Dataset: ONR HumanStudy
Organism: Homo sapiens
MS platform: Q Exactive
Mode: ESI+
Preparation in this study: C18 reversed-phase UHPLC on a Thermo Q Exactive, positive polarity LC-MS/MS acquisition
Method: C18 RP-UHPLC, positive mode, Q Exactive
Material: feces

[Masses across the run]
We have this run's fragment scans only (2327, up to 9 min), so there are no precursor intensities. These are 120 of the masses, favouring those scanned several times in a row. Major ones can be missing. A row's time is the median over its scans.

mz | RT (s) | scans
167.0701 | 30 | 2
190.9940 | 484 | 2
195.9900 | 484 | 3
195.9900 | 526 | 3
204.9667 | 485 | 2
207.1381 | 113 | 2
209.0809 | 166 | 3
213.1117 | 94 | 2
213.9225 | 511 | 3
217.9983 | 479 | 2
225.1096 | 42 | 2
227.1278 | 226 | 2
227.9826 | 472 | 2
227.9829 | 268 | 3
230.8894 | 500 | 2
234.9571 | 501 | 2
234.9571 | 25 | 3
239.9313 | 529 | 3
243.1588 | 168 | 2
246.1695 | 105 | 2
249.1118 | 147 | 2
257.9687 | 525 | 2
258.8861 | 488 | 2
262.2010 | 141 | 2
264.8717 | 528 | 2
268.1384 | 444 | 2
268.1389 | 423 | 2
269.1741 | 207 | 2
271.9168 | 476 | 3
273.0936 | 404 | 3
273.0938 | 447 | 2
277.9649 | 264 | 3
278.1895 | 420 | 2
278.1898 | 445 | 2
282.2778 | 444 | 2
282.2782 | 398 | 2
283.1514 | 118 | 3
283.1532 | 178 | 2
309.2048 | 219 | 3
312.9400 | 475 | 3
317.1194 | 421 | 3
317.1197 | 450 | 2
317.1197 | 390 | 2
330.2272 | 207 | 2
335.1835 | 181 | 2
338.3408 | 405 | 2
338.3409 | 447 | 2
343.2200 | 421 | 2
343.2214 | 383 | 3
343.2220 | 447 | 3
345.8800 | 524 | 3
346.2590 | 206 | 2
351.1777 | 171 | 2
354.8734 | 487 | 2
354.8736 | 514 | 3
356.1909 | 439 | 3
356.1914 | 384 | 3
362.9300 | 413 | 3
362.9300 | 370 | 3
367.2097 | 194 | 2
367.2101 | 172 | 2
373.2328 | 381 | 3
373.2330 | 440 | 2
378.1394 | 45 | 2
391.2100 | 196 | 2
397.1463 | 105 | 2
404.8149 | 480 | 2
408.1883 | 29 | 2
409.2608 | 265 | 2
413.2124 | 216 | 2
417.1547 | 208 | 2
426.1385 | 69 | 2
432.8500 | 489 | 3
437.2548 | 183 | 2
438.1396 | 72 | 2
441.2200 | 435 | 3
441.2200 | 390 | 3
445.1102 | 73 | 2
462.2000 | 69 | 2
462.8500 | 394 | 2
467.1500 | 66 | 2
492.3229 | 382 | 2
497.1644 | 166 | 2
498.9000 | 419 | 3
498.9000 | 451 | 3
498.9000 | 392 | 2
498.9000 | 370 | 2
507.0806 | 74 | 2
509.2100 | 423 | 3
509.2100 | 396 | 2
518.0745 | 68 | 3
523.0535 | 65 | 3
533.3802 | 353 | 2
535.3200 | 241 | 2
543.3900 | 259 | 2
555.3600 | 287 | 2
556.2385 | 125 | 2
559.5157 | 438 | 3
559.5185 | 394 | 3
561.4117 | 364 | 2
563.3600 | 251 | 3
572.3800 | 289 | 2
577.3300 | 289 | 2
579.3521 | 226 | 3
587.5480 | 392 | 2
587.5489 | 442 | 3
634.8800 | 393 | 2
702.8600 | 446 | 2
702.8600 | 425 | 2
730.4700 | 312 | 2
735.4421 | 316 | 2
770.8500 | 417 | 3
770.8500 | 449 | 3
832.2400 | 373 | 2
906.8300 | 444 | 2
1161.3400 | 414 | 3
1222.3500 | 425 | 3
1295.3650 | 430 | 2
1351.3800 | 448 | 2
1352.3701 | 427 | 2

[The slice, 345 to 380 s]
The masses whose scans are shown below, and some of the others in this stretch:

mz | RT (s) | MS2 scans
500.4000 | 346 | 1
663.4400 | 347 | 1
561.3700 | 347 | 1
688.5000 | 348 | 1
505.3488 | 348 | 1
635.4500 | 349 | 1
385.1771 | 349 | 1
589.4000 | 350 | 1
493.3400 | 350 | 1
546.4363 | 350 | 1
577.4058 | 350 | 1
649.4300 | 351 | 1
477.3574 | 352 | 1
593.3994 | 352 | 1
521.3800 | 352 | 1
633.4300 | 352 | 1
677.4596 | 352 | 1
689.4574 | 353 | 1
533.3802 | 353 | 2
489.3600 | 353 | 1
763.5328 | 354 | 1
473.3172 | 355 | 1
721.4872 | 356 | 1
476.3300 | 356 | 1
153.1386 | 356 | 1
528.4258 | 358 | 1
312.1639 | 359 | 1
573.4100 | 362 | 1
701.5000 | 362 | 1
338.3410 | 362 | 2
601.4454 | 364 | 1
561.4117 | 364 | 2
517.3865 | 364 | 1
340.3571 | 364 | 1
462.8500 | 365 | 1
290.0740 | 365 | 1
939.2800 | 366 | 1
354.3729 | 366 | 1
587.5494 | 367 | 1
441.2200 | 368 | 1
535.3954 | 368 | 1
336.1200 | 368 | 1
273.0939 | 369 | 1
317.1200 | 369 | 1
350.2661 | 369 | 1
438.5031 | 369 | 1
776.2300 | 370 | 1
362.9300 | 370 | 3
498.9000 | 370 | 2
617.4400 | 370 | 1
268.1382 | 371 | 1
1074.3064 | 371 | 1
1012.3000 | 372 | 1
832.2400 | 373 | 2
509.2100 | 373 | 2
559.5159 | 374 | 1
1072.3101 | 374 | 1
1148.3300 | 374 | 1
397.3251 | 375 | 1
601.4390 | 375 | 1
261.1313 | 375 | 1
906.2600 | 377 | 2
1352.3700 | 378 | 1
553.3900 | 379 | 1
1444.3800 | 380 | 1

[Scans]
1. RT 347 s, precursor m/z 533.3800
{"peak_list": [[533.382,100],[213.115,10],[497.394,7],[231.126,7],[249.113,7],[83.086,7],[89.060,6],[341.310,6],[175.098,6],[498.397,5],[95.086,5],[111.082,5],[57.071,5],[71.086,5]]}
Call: Ion C30H54NaO6+, likely [M+Na]+ of C30H54O6; structure open. Another ion of the same compound would help confirm this.
Annotated peaks:
57.071 C4H9+
71.086 C5H11+
83.086 C6H11+
95.086 C7H11+
111.082 C7H11O+
249.113 C14H17O4+
533.382 C30H54NaO6+ (precursor)

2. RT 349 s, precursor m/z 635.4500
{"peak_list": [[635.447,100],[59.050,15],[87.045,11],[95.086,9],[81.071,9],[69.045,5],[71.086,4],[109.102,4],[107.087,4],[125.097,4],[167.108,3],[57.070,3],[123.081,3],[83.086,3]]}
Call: By mass alone: 109.102 C8H13+, 107.087 C8H11+, 95.086 C7H11+, 87.045 C4H7O2+, 83.086 C6H11+, 81.071 C6H9+, 71.086 C5H11+, 69.045 C3H5N2+, 59.050 C3H7O+, 57.070 C4H9+. Candidate ion formulas, none certain: C37H63O8+ 0.46. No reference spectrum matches.

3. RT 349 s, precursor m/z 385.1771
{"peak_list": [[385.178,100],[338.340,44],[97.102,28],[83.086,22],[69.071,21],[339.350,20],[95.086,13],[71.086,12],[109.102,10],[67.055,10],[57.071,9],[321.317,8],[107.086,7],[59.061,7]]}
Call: By mass alone: 109.102 C8H13+, 107.086 C8H11+, 97.102 C7H13+, 95.086 C7H11+, 83.086 C6H11+, 71.086 C5H11+, 69.071 C5H9+, 67.055 C5H7+, 59.061 C2H7N2+, 57.071 C4H9+. No confident formula. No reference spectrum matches.

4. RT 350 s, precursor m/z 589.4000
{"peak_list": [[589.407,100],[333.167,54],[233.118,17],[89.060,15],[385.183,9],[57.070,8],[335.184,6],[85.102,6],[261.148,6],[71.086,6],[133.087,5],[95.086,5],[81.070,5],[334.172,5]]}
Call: By mass alone: 95.086 C7H11+, 89.060 C4H9O2+, 85.102 C6H13+, 81.070 C6H9+, 71.086 C5H11+, 57.070 C4H9+. Often a marker: 89.060 (polyethylene glycol unit); isomers are possible. No confident formula. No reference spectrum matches.

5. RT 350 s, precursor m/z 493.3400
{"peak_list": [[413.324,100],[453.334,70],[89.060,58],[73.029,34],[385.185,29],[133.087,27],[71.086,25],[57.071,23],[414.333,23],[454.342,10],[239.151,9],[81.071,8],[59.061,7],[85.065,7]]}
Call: By mass alone: 89.060 C4H9O2+, 81.071 C6H9+, 73.029 C3H5O2+, 71.086 C5H11+, 59.061 C2H7N2+, 57.071 C4H9+. Often a marker: 89.060 (polyethylene glycol unit); isomers are possible. No confident formula. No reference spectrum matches.

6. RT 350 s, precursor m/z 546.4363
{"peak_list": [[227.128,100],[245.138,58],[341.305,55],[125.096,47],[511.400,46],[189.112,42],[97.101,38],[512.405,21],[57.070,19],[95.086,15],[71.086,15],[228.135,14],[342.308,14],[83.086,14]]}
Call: Ion C30H60NO7+, likely [M+NH4]+ of C30H56O7; structure open.
Annotated peaks:
57.070 C4H9+
71.086 C5H11+
83.086 C6H11+
95.086 C7H11+
97.101 C7H13+
189.112 C9H17O4+
227.128 C12H19O4+
245.138 C12H21O5+
341.305 C21H41O3+
511.400 C30H55O6+ (H2O + NH3 lost)

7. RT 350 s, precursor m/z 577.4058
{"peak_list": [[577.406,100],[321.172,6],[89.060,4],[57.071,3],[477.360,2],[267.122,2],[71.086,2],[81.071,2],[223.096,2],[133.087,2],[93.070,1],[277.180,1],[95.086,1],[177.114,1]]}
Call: Ion C32H58NaO7+, likely [M+Na]+ of C32H58O7; structure open. A better scan would help confirm this.
Annotated peaks:
57.071 C4H9+
71.086 C5H11+
81.071 C6H9+
93.070 C7H9+
95.086 C7H11+
277.180 C17H25O3+
477.360 C29H49O5+
577.406 C32H58NaO7+ (precursor)

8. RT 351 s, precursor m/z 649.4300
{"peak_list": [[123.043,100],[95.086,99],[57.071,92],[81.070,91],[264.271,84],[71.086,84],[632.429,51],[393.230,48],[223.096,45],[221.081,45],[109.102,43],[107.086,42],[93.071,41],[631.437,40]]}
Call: By mass alone: 109.102 C8H13+, 107.086 C8H11+, 95.086 C7H11+, 93.071 C7H9+, 81.070 C6H9+, 71.086 C5H11+, 57.071 C4H9+. No confident formula. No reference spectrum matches.

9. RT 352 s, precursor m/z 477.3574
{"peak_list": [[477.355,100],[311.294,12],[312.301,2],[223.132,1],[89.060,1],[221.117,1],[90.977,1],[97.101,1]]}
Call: Candidate ion formulas, none certain: C29H49O5+ 0.53. Assuming C29H49O5+: fragments: 311.294 C20H39O2+, 223.132 C13H19O3+, 221.117 C13H17O3+, 97.101 C7H13+. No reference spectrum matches.

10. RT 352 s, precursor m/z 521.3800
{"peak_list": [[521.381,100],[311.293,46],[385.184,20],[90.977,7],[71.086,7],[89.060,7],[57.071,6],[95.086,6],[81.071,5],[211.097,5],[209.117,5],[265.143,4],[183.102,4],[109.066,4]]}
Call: By mass alone: 95.086 C7H11+, 89.060 C4H9O2+, 81.071 C6H9+, 71.086 C5H11+, 57.071 C4H9+. No confident formula. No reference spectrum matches.

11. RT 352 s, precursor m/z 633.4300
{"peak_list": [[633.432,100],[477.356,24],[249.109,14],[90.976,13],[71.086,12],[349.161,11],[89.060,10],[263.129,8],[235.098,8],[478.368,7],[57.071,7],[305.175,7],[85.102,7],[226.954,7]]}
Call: Ion formula probably C35H62NaO8+. Another ion of the same compound would help confirm this.
Annotated peaks:
57.071 C4H9+
71.086 C5H11+
85.102 C6H13+
235.098 C13H15O4+
249.109 C12H18NaO4+
263.129 C15H19O4+
349.161 C17H26NaO6+
633.432 C35H62NaO8+ (precursor)

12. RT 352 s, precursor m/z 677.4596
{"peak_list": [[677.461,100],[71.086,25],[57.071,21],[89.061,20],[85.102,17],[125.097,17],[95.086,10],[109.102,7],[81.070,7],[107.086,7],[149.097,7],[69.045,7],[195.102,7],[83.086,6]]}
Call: Ion formula probably C34H70KO10+. Another ion of the same compound would help confirm this.
Annotated peaks:
57.071 C4H9+
71.086 C5H11+
81.070 C6H9+
83.086 C6H11+
85.102 C6H13+
95.086 C7H11+
107.086 C8H11+
109.102 C8H13+
149.097 C10H13O+
195.102 C11H15O3+
677.461 C34H70KO10+ (precursor)

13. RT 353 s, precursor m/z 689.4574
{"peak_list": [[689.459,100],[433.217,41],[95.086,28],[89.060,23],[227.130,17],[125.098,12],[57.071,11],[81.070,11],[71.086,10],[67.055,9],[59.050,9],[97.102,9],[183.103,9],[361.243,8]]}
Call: By mass alone: 97.102 C7H13+, 95.086 C7H11+, 89.060 C4H9O2+, 81.070 C6H9+, 71.086 C5H11+, 67.055 C5H7+, 59.050 C3H7O+, 57.071 C4H9+. Often a marker: 89.060 (polyethylene glycol unit); isomers are possible. No confident formula. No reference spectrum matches.

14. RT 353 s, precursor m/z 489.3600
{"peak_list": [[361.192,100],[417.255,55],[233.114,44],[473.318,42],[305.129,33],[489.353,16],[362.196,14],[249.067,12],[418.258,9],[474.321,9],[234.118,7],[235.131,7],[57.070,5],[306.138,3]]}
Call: Ion formula probably C28H50NaO5+. Much of the strong signal is not assigned to this ion.

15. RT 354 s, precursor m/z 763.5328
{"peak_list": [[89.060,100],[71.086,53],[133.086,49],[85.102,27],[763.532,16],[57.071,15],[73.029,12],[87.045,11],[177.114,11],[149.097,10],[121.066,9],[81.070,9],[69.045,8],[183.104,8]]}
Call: By mass alone: 89.060 C4H9O2+, 87.045 C4H7O2+, 85.102 C6H13+, 81.070 C6H9+, 73.029 C3H5O2+, 71.086 C5H11+, 69.045 C3H5N2+, 57.071 C4H9+. Often a marker: 89.060 (polyethylene glycol unit); isomers are possible. No confident formula. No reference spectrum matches.

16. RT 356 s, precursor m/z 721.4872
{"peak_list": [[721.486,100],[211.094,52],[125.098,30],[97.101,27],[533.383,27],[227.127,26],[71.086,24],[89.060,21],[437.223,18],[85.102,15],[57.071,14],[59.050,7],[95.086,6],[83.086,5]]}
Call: Ion formula probably C39H70NaO10+.
Annotated peaks:
57.071 C4H9+
59.050 C3H7O+
71.086 C5H11+
83.086 C6H11+
85.102 C6H13+
95.086 C7H11+
97.101 C7H13+
211.094 C9H16NaO4+
721.486 C39H70NaO10+ (precursor)

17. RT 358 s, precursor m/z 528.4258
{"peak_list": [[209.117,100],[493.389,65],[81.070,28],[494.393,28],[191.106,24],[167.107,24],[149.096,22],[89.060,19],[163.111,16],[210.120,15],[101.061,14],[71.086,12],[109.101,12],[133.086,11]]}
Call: Ion C30H58NO6+, likely [M+NH4]+ of C30H54O6; structure open.
Annotated peaks:
71.086 C5H11+
81.070 C6H9+
101.061 C5H9O2+
109.101 C8H13+
149.096 C10H13O+
163.111 C11H15O+
167.107 C10H15O2+
191.106 C12H15O2+
209.117 C12H17O3+
493.389 C30H53O5+ (H2O + NH3 lost)

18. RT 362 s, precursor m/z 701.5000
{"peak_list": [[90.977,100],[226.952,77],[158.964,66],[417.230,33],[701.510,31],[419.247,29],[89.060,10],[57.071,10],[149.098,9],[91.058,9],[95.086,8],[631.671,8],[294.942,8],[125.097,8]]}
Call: By mass alone: 95.086 C7H11+, 89.060 C4H9O2+, 57.071 C4H9+. No confident formula. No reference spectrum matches.

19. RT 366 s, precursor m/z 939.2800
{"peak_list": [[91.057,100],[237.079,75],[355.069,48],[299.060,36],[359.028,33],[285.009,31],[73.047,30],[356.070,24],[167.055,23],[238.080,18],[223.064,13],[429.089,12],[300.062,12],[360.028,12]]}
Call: Likely siloxane background ion.

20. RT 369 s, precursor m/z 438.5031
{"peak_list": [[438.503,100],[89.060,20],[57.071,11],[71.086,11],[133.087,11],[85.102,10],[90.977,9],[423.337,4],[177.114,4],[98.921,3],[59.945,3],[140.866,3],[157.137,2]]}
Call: Ion formula probably C30H64N+. A better scan would help confirm this.

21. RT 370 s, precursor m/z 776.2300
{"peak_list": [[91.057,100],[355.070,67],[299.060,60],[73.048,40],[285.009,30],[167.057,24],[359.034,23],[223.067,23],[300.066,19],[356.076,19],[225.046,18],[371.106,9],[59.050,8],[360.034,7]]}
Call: Likely siloxane background ion.

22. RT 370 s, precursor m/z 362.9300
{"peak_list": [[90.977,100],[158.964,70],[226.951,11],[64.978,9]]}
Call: Likely salt cluster ion.

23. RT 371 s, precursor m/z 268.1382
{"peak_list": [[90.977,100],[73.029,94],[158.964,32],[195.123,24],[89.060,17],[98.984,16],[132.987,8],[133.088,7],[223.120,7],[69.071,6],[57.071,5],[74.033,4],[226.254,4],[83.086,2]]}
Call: Ion formula probably C10H22NO7+. A better scan would help confirm this. Much of the strong signal is not assigned to this ion.

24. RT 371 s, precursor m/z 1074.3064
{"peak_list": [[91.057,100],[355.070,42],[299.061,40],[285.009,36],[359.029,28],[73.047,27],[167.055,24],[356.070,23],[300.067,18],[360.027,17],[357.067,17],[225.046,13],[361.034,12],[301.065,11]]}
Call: Likely siloxane background ion.

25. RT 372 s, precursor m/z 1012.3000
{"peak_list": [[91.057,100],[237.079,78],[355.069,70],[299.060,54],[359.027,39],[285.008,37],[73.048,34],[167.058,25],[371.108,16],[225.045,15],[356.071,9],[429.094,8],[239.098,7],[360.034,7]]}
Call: Likely siloxane background ion.

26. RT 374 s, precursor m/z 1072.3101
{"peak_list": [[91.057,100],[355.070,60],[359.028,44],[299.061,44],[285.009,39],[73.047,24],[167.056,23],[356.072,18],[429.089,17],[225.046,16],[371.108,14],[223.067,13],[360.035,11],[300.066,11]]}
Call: Likely siloxane background ion.

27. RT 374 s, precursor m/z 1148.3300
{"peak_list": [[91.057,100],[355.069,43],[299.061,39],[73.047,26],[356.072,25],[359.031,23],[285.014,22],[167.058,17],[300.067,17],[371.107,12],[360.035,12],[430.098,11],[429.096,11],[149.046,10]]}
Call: Likely siloxane background ion.

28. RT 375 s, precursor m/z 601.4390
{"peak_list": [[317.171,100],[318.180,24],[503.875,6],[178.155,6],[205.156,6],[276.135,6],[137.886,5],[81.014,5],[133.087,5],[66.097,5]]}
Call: Ion C35H62NaO6+, likely [M+Na]+ of C35H62O6; structure open. Another ion of the same compound would help confirm this.
Annotated peaks:
205.156 C12H22NaO+
317.171 C17H26NaO4+

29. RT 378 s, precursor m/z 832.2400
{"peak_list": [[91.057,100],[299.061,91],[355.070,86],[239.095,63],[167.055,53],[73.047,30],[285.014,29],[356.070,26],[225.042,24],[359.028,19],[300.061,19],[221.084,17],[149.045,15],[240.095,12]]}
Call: Likely siloxane background ion.

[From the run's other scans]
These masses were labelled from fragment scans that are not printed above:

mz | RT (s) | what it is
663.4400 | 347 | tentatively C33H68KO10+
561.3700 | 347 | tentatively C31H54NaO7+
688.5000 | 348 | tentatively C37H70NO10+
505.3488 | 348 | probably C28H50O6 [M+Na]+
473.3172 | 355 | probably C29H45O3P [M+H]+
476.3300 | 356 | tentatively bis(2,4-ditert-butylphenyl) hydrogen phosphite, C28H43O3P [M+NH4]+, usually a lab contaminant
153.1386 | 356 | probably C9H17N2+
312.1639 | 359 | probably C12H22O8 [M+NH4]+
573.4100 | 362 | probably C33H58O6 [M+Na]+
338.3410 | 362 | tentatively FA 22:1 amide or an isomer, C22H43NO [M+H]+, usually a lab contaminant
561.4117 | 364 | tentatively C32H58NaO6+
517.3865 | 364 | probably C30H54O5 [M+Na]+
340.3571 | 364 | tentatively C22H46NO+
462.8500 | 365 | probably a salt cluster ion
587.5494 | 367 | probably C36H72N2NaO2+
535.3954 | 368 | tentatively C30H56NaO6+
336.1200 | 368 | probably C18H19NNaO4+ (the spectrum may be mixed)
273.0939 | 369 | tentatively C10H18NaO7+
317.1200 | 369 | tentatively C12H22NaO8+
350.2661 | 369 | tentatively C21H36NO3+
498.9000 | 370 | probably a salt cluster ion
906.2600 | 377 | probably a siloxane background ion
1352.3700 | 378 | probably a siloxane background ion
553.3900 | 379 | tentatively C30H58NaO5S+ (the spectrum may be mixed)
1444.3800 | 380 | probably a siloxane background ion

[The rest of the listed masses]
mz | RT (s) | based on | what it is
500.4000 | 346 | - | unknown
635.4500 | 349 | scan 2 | unknown
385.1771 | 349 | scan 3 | unknown
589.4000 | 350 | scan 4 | unknown
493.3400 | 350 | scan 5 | unknown
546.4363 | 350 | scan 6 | probably C30H56O7 [M+NH4]+
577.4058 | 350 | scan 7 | probably C32H58O7 [M+Na]+
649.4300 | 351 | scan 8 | unknown
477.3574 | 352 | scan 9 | unknown
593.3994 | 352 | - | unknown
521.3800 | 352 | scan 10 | unknown
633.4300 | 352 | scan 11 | tentatively C35H62NaO8+
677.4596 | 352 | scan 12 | tentatively C34H70KO10+
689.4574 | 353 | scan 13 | unknown
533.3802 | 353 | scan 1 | probably C30H54O6 [M+Na]+
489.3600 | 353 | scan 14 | tentatively C28H50NaO5+ (the spectrum may be mixed)
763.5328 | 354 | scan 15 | unknown
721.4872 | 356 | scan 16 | tentatively C39H70NaO10+
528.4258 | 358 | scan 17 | probably C30H54O6 [M+NH4]+
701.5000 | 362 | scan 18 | unknown
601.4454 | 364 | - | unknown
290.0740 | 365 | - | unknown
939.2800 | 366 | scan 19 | probably a siloxane background ion
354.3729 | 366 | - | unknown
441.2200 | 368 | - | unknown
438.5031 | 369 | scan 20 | tentatively C30H64N+
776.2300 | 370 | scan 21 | probably a siloxane background ion
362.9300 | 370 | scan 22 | probably a salt cluster ion
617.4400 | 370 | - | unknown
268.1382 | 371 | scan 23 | tentatively C10H22NO7+ (the spectrum may be mixed)
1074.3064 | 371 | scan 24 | probably a siloxane background ion
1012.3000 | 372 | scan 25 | probably a siloxane background ion
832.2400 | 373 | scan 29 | probably a siloxane background ion
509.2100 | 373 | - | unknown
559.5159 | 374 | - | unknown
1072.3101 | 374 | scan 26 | probably a siloxane background ion
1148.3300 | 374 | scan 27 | probably a siloxane background ion
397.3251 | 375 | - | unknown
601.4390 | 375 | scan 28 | probably C35H62O6 [M+Na]+
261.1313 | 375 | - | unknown